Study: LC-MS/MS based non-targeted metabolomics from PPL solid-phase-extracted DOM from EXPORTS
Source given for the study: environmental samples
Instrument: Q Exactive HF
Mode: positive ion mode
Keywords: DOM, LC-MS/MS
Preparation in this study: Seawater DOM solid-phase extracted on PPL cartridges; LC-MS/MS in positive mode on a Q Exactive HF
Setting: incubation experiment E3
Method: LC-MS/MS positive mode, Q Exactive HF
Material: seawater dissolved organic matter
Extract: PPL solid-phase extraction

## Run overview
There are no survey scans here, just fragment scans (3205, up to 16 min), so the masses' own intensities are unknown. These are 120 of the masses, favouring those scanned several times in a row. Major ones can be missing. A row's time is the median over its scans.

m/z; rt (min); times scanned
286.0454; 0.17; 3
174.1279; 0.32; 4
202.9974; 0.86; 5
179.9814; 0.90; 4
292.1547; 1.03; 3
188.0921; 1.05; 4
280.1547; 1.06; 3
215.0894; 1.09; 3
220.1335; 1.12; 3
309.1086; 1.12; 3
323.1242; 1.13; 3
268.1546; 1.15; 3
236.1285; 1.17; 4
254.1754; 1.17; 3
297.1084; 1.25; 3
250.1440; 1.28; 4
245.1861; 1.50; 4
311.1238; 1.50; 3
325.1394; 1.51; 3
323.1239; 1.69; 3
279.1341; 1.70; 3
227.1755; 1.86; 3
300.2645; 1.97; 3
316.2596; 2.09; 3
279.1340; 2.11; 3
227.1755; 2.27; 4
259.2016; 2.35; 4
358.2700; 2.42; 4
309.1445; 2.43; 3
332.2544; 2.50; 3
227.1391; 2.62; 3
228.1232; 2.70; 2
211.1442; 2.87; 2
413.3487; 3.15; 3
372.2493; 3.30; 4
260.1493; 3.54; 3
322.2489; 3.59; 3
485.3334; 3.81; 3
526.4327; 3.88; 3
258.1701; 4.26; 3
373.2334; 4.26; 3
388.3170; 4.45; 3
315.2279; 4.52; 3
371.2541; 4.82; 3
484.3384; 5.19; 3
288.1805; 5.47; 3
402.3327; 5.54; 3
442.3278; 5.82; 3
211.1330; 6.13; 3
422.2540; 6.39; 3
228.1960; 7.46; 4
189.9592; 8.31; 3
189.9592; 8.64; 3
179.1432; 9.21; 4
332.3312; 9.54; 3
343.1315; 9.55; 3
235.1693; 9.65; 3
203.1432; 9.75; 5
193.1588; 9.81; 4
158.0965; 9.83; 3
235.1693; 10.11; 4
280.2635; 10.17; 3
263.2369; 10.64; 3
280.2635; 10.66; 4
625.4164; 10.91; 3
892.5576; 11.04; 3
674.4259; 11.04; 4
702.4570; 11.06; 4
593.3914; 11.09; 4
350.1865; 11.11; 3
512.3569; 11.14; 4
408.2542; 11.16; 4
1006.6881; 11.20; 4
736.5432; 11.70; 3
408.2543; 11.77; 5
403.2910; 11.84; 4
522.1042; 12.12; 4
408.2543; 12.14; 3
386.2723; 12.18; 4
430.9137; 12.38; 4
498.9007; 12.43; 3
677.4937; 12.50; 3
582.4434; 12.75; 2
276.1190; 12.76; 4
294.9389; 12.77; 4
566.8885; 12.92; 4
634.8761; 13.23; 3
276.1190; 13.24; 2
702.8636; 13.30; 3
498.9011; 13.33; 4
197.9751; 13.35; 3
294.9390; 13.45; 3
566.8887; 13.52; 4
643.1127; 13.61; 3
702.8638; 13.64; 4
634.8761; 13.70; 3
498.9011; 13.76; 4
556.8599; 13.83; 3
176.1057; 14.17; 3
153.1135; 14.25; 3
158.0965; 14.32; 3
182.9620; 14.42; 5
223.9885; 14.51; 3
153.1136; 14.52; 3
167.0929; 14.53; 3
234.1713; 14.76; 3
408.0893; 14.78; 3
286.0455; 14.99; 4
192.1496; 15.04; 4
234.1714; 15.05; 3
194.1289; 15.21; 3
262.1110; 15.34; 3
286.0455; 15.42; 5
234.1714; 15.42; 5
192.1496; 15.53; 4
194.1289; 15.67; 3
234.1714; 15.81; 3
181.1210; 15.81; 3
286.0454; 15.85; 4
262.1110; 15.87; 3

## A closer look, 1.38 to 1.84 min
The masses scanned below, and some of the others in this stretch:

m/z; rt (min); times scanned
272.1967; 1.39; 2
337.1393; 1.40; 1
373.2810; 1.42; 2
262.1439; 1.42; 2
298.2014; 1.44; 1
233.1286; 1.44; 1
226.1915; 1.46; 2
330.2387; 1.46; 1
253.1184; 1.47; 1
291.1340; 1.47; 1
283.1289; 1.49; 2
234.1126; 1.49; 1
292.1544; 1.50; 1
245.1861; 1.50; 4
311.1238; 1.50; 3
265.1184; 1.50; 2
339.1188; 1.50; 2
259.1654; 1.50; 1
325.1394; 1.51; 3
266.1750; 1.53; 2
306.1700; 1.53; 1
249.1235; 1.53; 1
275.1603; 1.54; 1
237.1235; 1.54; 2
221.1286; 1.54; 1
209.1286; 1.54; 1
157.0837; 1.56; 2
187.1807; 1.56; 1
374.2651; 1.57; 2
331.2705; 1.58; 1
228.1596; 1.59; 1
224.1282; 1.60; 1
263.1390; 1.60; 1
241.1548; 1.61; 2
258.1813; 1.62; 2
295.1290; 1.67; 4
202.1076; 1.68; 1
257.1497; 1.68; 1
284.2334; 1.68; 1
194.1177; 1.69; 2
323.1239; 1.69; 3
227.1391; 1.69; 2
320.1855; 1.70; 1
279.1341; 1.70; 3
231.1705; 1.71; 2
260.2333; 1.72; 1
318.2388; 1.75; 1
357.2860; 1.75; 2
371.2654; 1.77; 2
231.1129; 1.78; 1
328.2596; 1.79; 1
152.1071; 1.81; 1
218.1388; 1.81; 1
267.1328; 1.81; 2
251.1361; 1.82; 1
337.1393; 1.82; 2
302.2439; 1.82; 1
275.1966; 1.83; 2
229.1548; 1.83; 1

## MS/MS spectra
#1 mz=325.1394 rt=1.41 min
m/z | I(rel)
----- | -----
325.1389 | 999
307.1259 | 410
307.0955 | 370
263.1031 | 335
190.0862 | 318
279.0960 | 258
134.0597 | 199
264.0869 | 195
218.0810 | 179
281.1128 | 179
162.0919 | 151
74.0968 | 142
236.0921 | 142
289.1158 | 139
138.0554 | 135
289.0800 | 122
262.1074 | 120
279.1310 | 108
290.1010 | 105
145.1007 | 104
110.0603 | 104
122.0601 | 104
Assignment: Neutral losses: C8H13NO5 to 122.0601. Composition C15H21N2O6+; not identified further. This scan alone may not settle the call. Estimated probability 0.95.

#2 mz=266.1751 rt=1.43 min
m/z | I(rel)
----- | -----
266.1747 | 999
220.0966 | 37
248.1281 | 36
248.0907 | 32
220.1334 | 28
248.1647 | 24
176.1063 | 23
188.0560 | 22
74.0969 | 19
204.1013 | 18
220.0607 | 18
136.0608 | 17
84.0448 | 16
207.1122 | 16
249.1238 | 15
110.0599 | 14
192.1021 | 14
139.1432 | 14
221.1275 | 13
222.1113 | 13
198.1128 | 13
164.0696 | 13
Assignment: Neutral losses: H2O to 248.1647, C2H6O to 220.1334, C5H8 to 198.1128. Peaks explained: 248.1647 C15H22NO2+, 220.1334 C13H18NO2+, 74.0969 C4H12N+. C15H24NO3+; most likely C15H23NO3 as [M+H]+. No structure assigned.

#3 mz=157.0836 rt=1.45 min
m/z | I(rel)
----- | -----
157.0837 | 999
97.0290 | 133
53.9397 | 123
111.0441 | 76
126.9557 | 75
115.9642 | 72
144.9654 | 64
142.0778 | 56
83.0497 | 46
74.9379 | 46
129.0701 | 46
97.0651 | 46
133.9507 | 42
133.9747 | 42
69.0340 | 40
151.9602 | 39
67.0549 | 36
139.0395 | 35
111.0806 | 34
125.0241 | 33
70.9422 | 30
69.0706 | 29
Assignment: Fragments with one fitting formula: 111.0441 C6H7O2+, 97.0290 C5H5O2+, 83.0497 C5H7O+.

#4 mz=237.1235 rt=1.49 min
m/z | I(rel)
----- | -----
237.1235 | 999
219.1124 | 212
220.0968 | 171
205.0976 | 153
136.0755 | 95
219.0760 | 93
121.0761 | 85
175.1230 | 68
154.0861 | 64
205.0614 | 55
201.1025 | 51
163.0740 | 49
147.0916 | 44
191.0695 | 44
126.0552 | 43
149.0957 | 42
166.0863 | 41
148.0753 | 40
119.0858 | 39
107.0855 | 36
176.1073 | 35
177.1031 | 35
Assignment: Neutral losses: NH3 to 220.0968, CH4O to 205.0976, 2 H2O to 201.1025, C2H4O2 to 177.1031. Assigned ions: 220.0968 C12H14NO3+, 205.0976 C11H13N2O2+, 175.1230 C11H15N2+, 154.0861 C8H12NO2+, 136.0755 C8H10NO+, 121.0761 C7H9N2+. Composition C12H17N2O3+; not identified further. Estimated probability 0.98.

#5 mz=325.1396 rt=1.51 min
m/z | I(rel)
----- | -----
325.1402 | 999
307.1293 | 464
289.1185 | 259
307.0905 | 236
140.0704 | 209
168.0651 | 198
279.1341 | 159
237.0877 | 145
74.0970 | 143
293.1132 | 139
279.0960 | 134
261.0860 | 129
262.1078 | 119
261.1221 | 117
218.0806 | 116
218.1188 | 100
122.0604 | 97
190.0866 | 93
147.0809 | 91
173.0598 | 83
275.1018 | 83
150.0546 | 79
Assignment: Fragments: 307.1293 C15H19N2O5+, 289.1185 C15H17N2O4+. Composition C15H21N2O6+; not identified further. Estimated probability 0.94.

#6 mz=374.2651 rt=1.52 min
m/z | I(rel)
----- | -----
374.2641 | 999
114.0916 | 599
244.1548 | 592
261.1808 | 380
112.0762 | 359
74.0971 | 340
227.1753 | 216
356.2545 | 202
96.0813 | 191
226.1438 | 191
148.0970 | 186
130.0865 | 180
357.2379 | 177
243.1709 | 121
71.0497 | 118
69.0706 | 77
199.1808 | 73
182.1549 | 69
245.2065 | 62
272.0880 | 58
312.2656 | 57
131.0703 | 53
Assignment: Fragment formulas: 244.1548 C12H22NO4+, 114.0916 C6H12NO+. C18H36N3O5+; most likely C18H35N3O5 as [M+H]+. No structure assigned. Estimated probability 0.98.
Chance of each structure for C18H35N3O5 [M+H]+: 6-amino-7-(6-aminohexanoylamino)dodecanedioic acid, NCCCCCC(=O)NC(CCCCC(=O)O)C(N)CCCCC(=O)O 0.12; NCCCCCC(=O)NCCCCCC(=O)NCCCC(O)CC(=O)O (in silico) 0.06; none of these 0.82

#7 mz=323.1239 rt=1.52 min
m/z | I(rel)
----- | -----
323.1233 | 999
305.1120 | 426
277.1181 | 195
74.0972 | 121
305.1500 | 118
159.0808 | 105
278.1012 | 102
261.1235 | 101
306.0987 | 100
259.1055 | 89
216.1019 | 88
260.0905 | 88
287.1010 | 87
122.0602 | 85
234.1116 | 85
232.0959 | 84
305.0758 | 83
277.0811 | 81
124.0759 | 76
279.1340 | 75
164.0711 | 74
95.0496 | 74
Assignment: Neutral losses: NH3 to 306.0987, CO2 to 279.1340. Fragments: 306.0987 C15H16NO6+, 261.1235 C14H17N2O3+, 159.0808 C11H11O+, 74.0972 C4H12N+. C15H19N2O6+; most likely C15H18N2O6 as [M+H]+. No structure assigned. Estimated probability 0.83.

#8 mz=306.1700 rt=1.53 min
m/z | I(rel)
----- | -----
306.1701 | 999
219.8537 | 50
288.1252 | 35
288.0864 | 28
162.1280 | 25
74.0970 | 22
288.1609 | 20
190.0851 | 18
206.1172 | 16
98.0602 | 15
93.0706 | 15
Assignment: Neutral losses: H2O to 288.1609. Fragment formulas: 288.1609 C17H22NO3+, 162.1280 C11H16N+, 98.0602 C5H8NO+, 93.0706 C7H9+, 74.0970 C4H12N+. Best ion formula, uncertain: C17H24NO4+.

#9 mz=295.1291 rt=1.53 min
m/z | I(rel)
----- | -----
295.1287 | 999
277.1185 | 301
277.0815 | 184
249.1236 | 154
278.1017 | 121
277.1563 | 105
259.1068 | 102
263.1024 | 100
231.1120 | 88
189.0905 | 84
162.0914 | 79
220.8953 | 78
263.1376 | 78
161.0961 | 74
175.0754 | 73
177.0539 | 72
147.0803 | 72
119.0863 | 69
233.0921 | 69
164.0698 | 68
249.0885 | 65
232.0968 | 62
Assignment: Neutral losses: H2O to 277.1185, CH2O2 to 249.1236, C2H6O to 249.0885. Assigned product ions: 277.1185 C14H17N2O4+, 249.1236 C13H17N2O3+, 162.0914 C10H12NO+, 161.0961 C11H13O+. C14H19N2O5+; most likely C14H18N2O5 as [M+H]+. No structure assigned. Estimated probability 0.89.

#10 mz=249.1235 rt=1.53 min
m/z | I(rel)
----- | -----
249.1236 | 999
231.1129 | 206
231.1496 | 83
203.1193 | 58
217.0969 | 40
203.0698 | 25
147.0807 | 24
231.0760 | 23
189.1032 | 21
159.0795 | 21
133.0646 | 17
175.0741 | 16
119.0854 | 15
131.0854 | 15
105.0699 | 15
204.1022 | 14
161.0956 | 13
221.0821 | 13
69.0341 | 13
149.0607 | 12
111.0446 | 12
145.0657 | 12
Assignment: Fragment formulas: 231.1129 C13H15N2O2+, 217.0969 C12H13N2O2+, 203.1193 C12H15N2O+, 189.1032 C11H13N2O+, 147.0807 C10H11O+, 133.0646 C9H9O+. Composition C13H17N2O3+; not identified further. Estimated probability 1.00.

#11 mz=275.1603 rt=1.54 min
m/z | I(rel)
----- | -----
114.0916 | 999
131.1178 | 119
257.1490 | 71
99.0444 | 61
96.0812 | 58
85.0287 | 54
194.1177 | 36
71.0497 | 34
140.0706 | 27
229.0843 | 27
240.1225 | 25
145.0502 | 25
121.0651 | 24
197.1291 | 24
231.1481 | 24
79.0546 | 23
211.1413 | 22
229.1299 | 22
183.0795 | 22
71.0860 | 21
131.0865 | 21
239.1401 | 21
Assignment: Tentatively CC(=O)NCCCCNC(CCCC(=O)O)C(=O)O or a related isomer (C12H22N2O5, [M+H]+). Estimated probability 0.59.
Chance of each structure for C12H22N2O5 [M+H]+: CC(=O)NCCCCNC(CCCC(=O)O)C(=O)O 0.33; 2-(6-aminohexanoylamino)hexanedioic acid, NCCCCCC(=O)NC(CCCC(=O)O)C(=O)O 0.14; none of these 0.53

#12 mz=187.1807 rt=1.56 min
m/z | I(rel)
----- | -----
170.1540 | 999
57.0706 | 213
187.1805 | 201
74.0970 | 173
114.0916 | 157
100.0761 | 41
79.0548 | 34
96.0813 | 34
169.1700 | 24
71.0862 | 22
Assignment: Assigned ions: 170.1540 C10H20NO+, 114.0916 C6H12NO+, 74.0970 C4H12N+, 57.0706 C4H9+. C10H23N2O+; most likely C10H22N2O as [M+H]+. No structure assigned. Estimated probability 0.98.

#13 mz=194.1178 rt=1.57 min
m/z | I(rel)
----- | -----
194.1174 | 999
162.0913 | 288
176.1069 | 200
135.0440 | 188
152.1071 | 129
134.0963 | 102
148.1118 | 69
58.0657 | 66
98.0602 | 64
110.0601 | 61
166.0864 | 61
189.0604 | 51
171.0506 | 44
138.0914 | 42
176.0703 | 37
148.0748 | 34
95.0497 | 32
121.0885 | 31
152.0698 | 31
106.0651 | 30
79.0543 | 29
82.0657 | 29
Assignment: Assigned ions: 176.1069 C11H14NO+, 162.0913 C10H12NO+, 152.1071 C9H14NO+, 148.1118 C10H14N+, 135.0440 C8H7O2+, 134.0963 C9H12N+. Composition C11H16NO2+; not identified further. Estimated probability 1.00.

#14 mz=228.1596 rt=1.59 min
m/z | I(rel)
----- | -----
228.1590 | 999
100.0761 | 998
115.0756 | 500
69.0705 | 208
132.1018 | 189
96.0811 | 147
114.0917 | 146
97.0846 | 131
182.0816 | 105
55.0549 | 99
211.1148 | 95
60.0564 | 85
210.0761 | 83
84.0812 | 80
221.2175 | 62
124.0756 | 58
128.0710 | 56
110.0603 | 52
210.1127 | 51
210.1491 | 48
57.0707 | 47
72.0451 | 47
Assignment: Assigned ions: 115.0756 C6H11O2+, 100.0761 C5H10NO+, 69.0705 C5H9+. Composition C12H22NO3+; not identified further. Estimated probability 1.00.

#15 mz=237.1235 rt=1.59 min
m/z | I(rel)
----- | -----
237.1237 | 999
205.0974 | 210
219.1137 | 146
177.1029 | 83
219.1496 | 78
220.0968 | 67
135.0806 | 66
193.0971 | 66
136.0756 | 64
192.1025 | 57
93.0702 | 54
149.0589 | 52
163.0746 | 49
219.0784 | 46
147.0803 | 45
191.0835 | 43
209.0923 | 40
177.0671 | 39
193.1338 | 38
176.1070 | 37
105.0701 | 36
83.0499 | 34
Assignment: Neutral losses: NH3 to 220.0968, H2O to 219.1137, CH4O to 205.0974, C2H4O2 to 177.1029. C12H17N2O3+; most likely C12H16N2O3 as [M+H]+. No structure assigned. Estimated probability 0.85.
Chance of each structure for C12H16N2O3 [M+H]+: Cyclobarbital, CCC1(C2=CCCCC2)C(=O)NC(=O)NC1=O 0.44; Hexobarbital, CN1C(=O)NC(=O)C(C)(C2=CCCCC2)C1=O 0.32; C=CCC1(CC=C)C(=O)N(C)C(=O)N(C)C1=O 0.04; CCC1(C2=CCCC2)C(=O)NC(=O)N(C)C1=O 0.03; none of these 0.17

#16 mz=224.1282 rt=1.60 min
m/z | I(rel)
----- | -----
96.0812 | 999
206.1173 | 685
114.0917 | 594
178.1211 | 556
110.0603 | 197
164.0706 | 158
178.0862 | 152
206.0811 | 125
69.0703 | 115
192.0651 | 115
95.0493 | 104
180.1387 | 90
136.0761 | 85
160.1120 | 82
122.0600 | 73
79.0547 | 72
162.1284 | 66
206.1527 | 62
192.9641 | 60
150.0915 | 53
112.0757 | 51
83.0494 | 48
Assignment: Neutral losses: H2O to 206.1173, C2H6O to 178.0862. Ranked ion formulas (unconfirmed): C12H18NO3+ 0.91. If right, neutral C12H17NO3, [M+H]+. Assuming C12H18NO3+: assigned ions: 206.1173 C12H16NO2+, 96.0812 C6H10N+. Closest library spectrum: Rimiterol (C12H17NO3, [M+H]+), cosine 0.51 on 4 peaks; too weak to name it.

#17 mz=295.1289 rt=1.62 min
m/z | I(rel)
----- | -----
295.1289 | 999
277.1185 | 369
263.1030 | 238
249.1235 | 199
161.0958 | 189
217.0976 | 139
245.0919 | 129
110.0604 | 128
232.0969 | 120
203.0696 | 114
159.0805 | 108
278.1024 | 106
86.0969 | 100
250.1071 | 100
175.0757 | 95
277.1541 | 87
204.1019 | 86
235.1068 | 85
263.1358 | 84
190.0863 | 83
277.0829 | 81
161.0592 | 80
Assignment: Neutral losses: NH3 to 278.1024, H2O to 277.1185, CH4O to 263.1030, CH2O2 to 249.1235. C14H19N2O5+; most likely C14H18N2O5 as [M+H]+. No structure assigned. Estimated probability 0.77.
Chance of each structure for C14H18N2O5 [M+H]+: Aspartame, COC(=O)C(Cc1ccccc1)NC(=O)C(N)CC(=O)O 0.06; NC(=O)CCC(NC(Cc1ccccc1)C(=O)O)C(=O)O 0.04; none of these 0.90

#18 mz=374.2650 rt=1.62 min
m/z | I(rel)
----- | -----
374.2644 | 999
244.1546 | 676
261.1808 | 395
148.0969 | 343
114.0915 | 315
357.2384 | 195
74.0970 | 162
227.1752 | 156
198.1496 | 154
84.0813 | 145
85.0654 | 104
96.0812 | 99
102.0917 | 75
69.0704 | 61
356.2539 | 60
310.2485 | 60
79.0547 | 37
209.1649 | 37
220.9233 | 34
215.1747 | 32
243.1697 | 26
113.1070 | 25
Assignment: Assigned product ions: 261.1808 C12H25N2O4+, 244.1546 C12H22NO4+, 148.0969 C6H14NO3+, 114.0915 C6H12NO+. C18H36N3O5+; most likely C18H35N3O5 as [M+H]+. No structure assigned. Estimated probability 0.99.
Chance of each structure for C18H35N3O5 [M+H]+: NCCCCCC(=O)NCCCCCC(=O)NCCCCC(O)C(=O)O (in silico) 0.14; none of these 0.86

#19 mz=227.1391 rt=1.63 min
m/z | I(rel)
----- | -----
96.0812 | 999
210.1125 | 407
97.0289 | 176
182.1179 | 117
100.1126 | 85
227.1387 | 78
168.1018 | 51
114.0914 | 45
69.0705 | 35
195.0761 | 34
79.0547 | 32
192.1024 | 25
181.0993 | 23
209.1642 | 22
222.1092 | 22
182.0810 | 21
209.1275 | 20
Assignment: Peaks explained: 210.1125 C11H16NO3+, 96.0812 C6H10N+. Composition C11H19N2O3+; not identified further. Estimated probability 0.99.

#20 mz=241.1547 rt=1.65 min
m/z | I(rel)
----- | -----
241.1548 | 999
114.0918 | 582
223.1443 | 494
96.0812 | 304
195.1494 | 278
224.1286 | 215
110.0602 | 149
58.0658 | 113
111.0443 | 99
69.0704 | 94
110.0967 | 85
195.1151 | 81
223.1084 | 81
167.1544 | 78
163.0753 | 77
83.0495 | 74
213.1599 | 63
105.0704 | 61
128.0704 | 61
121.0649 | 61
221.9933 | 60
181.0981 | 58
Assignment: Assigned ions: 223.1443 C12H19N2O2+, 114.0918 C6H12NO+, 96.0812 C6H10N+. C12H21N2O3+; most likely C12H20N2O3 as [M+H]+. No structure assigned. Estimated probability 0.82.

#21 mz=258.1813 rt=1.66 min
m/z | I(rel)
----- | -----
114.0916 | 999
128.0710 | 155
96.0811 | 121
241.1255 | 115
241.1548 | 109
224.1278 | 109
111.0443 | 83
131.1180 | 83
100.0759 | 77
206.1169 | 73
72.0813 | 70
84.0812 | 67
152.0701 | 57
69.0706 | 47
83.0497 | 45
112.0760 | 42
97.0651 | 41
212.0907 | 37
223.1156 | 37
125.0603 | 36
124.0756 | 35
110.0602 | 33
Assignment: Appears at about the same time as scan 20, and the two masses fit one molecule, C12H20N2O3, as [M+H]+ there and [M+NH4]+ here. The ion is then C12H24N3O3+.

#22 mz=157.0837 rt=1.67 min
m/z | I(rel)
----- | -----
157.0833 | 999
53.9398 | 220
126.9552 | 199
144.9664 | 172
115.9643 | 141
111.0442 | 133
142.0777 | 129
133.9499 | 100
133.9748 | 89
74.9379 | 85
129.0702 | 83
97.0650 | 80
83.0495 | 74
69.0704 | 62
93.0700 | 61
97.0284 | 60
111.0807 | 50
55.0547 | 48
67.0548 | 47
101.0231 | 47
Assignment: Fragments with one fitting formula: 111.0442 C6H7O2+, 97.0284 C5H5O2+, 83.0495 C5H7O+.

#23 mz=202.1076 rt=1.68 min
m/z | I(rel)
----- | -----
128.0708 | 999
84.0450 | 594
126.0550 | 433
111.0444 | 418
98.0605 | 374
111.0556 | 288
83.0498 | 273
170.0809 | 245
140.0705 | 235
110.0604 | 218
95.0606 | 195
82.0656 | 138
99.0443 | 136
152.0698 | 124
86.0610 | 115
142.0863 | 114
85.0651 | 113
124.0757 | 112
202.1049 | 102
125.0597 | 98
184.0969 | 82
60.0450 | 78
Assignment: Fragments: 128.0708 C6H10NO2+, 126.0550 C6H8NO2+, 111.0444 C6H7O2+, 84.0450 C4H6NO+. Composition C9H16NO4+; not identified further. Estimated probability 1.00.

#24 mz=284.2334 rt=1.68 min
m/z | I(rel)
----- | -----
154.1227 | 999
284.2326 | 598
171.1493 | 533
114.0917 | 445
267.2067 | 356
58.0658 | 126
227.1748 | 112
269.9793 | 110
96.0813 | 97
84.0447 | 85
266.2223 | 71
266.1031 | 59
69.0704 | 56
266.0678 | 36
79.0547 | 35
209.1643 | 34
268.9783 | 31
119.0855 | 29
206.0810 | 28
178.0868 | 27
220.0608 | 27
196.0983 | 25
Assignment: Assigned ions: 171.1493 C9H19N2O+, 154.1227 C9H16NO+. C15H30N3O2+; most likely C15H29N3O2 as [M+H]+. No structure assigned. Estimated probability 0.97.

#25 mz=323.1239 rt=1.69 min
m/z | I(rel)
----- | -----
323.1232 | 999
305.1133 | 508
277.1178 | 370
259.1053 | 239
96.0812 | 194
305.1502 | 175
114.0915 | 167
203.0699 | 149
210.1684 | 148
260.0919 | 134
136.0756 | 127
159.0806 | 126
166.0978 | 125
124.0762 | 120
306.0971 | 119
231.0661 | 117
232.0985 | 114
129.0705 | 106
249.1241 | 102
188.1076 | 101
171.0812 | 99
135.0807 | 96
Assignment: Neutral losses: H2O to 305.1133, C2H2O3 to 249.1241. Fragment formulas: 305.1133 C15H17N2O5+, 260.0919 C14H14NO4+, 114.0915 C6H12NO+, 96.0812 C6H10N+. Best ion formula, uncertain: C15H19N2O6+. Estimated probability 0.72.

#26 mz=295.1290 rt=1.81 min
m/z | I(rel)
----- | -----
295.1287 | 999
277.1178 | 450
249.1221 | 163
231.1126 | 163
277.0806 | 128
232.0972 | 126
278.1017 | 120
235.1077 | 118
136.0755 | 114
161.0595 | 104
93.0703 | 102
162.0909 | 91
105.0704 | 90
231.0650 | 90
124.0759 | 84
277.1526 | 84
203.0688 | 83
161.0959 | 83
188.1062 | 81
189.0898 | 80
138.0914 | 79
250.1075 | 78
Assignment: Neutral losses: CH3NO to 250.1075, C2H4O2 to 235.1077, CH2O2 + H2O to 231.1126. Assigned product ions: 235.1077 C12H15N2O3+, 232.0972 C13H14NO3+, 161.0595 C10H9O2+, 136.0755 C8H10NO+. C14H19N2O5+; most likely C14H18N2O5 as [M+H]+. No structure assigned.

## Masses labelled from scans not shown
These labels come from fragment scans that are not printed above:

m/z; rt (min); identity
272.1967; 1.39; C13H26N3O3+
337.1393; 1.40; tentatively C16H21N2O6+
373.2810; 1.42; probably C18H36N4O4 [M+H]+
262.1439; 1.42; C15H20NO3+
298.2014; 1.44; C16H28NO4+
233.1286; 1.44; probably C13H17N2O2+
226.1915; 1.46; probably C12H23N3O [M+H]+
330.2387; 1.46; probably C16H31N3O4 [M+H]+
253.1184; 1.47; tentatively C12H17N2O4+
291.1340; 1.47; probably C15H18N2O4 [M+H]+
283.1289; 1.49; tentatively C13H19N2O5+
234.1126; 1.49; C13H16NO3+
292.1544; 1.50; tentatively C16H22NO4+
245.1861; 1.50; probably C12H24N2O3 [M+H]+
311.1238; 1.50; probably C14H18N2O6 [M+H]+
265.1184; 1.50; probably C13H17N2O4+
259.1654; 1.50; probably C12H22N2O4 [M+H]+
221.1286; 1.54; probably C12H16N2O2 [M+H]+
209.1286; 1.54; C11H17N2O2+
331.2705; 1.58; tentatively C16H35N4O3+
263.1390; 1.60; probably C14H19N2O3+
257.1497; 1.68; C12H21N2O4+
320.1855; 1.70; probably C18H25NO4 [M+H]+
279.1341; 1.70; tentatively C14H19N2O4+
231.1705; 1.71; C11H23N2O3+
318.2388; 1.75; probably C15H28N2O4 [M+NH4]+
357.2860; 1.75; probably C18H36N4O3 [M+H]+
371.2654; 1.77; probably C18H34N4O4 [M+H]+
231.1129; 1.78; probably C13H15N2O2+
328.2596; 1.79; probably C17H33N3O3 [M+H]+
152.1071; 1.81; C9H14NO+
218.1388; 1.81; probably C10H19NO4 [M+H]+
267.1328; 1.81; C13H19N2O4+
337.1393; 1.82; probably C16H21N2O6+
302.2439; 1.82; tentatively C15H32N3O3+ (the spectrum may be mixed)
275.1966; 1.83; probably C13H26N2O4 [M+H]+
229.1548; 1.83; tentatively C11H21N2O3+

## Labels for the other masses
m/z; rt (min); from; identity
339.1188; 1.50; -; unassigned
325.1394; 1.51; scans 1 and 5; probably C15H21N2O6+
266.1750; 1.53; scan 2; probably C15H23NO3 [M+H]+
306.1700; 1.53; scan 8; tentatively C17H24NO4+
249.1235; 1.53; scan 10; C13H17N2O3+
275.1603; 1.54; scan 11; tentatively CC(=O)NCCCCNC(CCCC(=O)O)C(=O)O or an isomer, C12H22N2O5 [M+H]+
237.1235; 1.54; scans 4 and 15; probably C12H16N2O3 [M+H]+
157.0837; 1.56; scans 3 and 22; unassigned
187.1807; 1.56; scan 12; probably C10H22N2O [M+H]+
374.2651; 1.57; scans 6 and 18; probably C18H35N3O5 [M+H]+
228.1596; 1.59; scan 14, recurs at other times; C12H22NO3+ (perhaps background, or a peak's tail)
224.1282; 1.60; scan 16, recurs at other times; unassigned (perhaps background, or a peak's tail)
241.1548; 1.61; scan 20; probably C12H20N2O3 [M+H]+
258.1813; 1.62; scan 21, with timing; probably [M+NH4]+ of the molecule that gives 241.1548 (C12H20N2O3)
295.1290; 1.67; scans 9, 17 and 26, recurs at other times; probably C14H18N2O5 [M+H]+ (perhaps background, or a peak's tail)
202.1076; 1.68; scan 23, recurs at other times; C9H16NO4+ (perhaps background, or a peak's tail)
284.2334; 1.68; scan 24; probably C15H29N3O2 [M+H]+
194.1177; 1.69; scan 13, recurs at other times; C11H16NO2+ (perhaps background, or a peak's tail)
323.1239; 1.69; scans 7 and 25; probably C15H18N2O6 [M+H]+
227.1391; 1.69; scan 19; C11H19N2O3+
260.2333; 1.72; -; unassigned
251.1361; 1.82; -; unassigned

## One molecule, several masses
- At 1.61 min, 2 masses probably come from one molecule, C12H20N2O3: 241.1548 [M+H]+ and 258.1813 [M+NH4]+.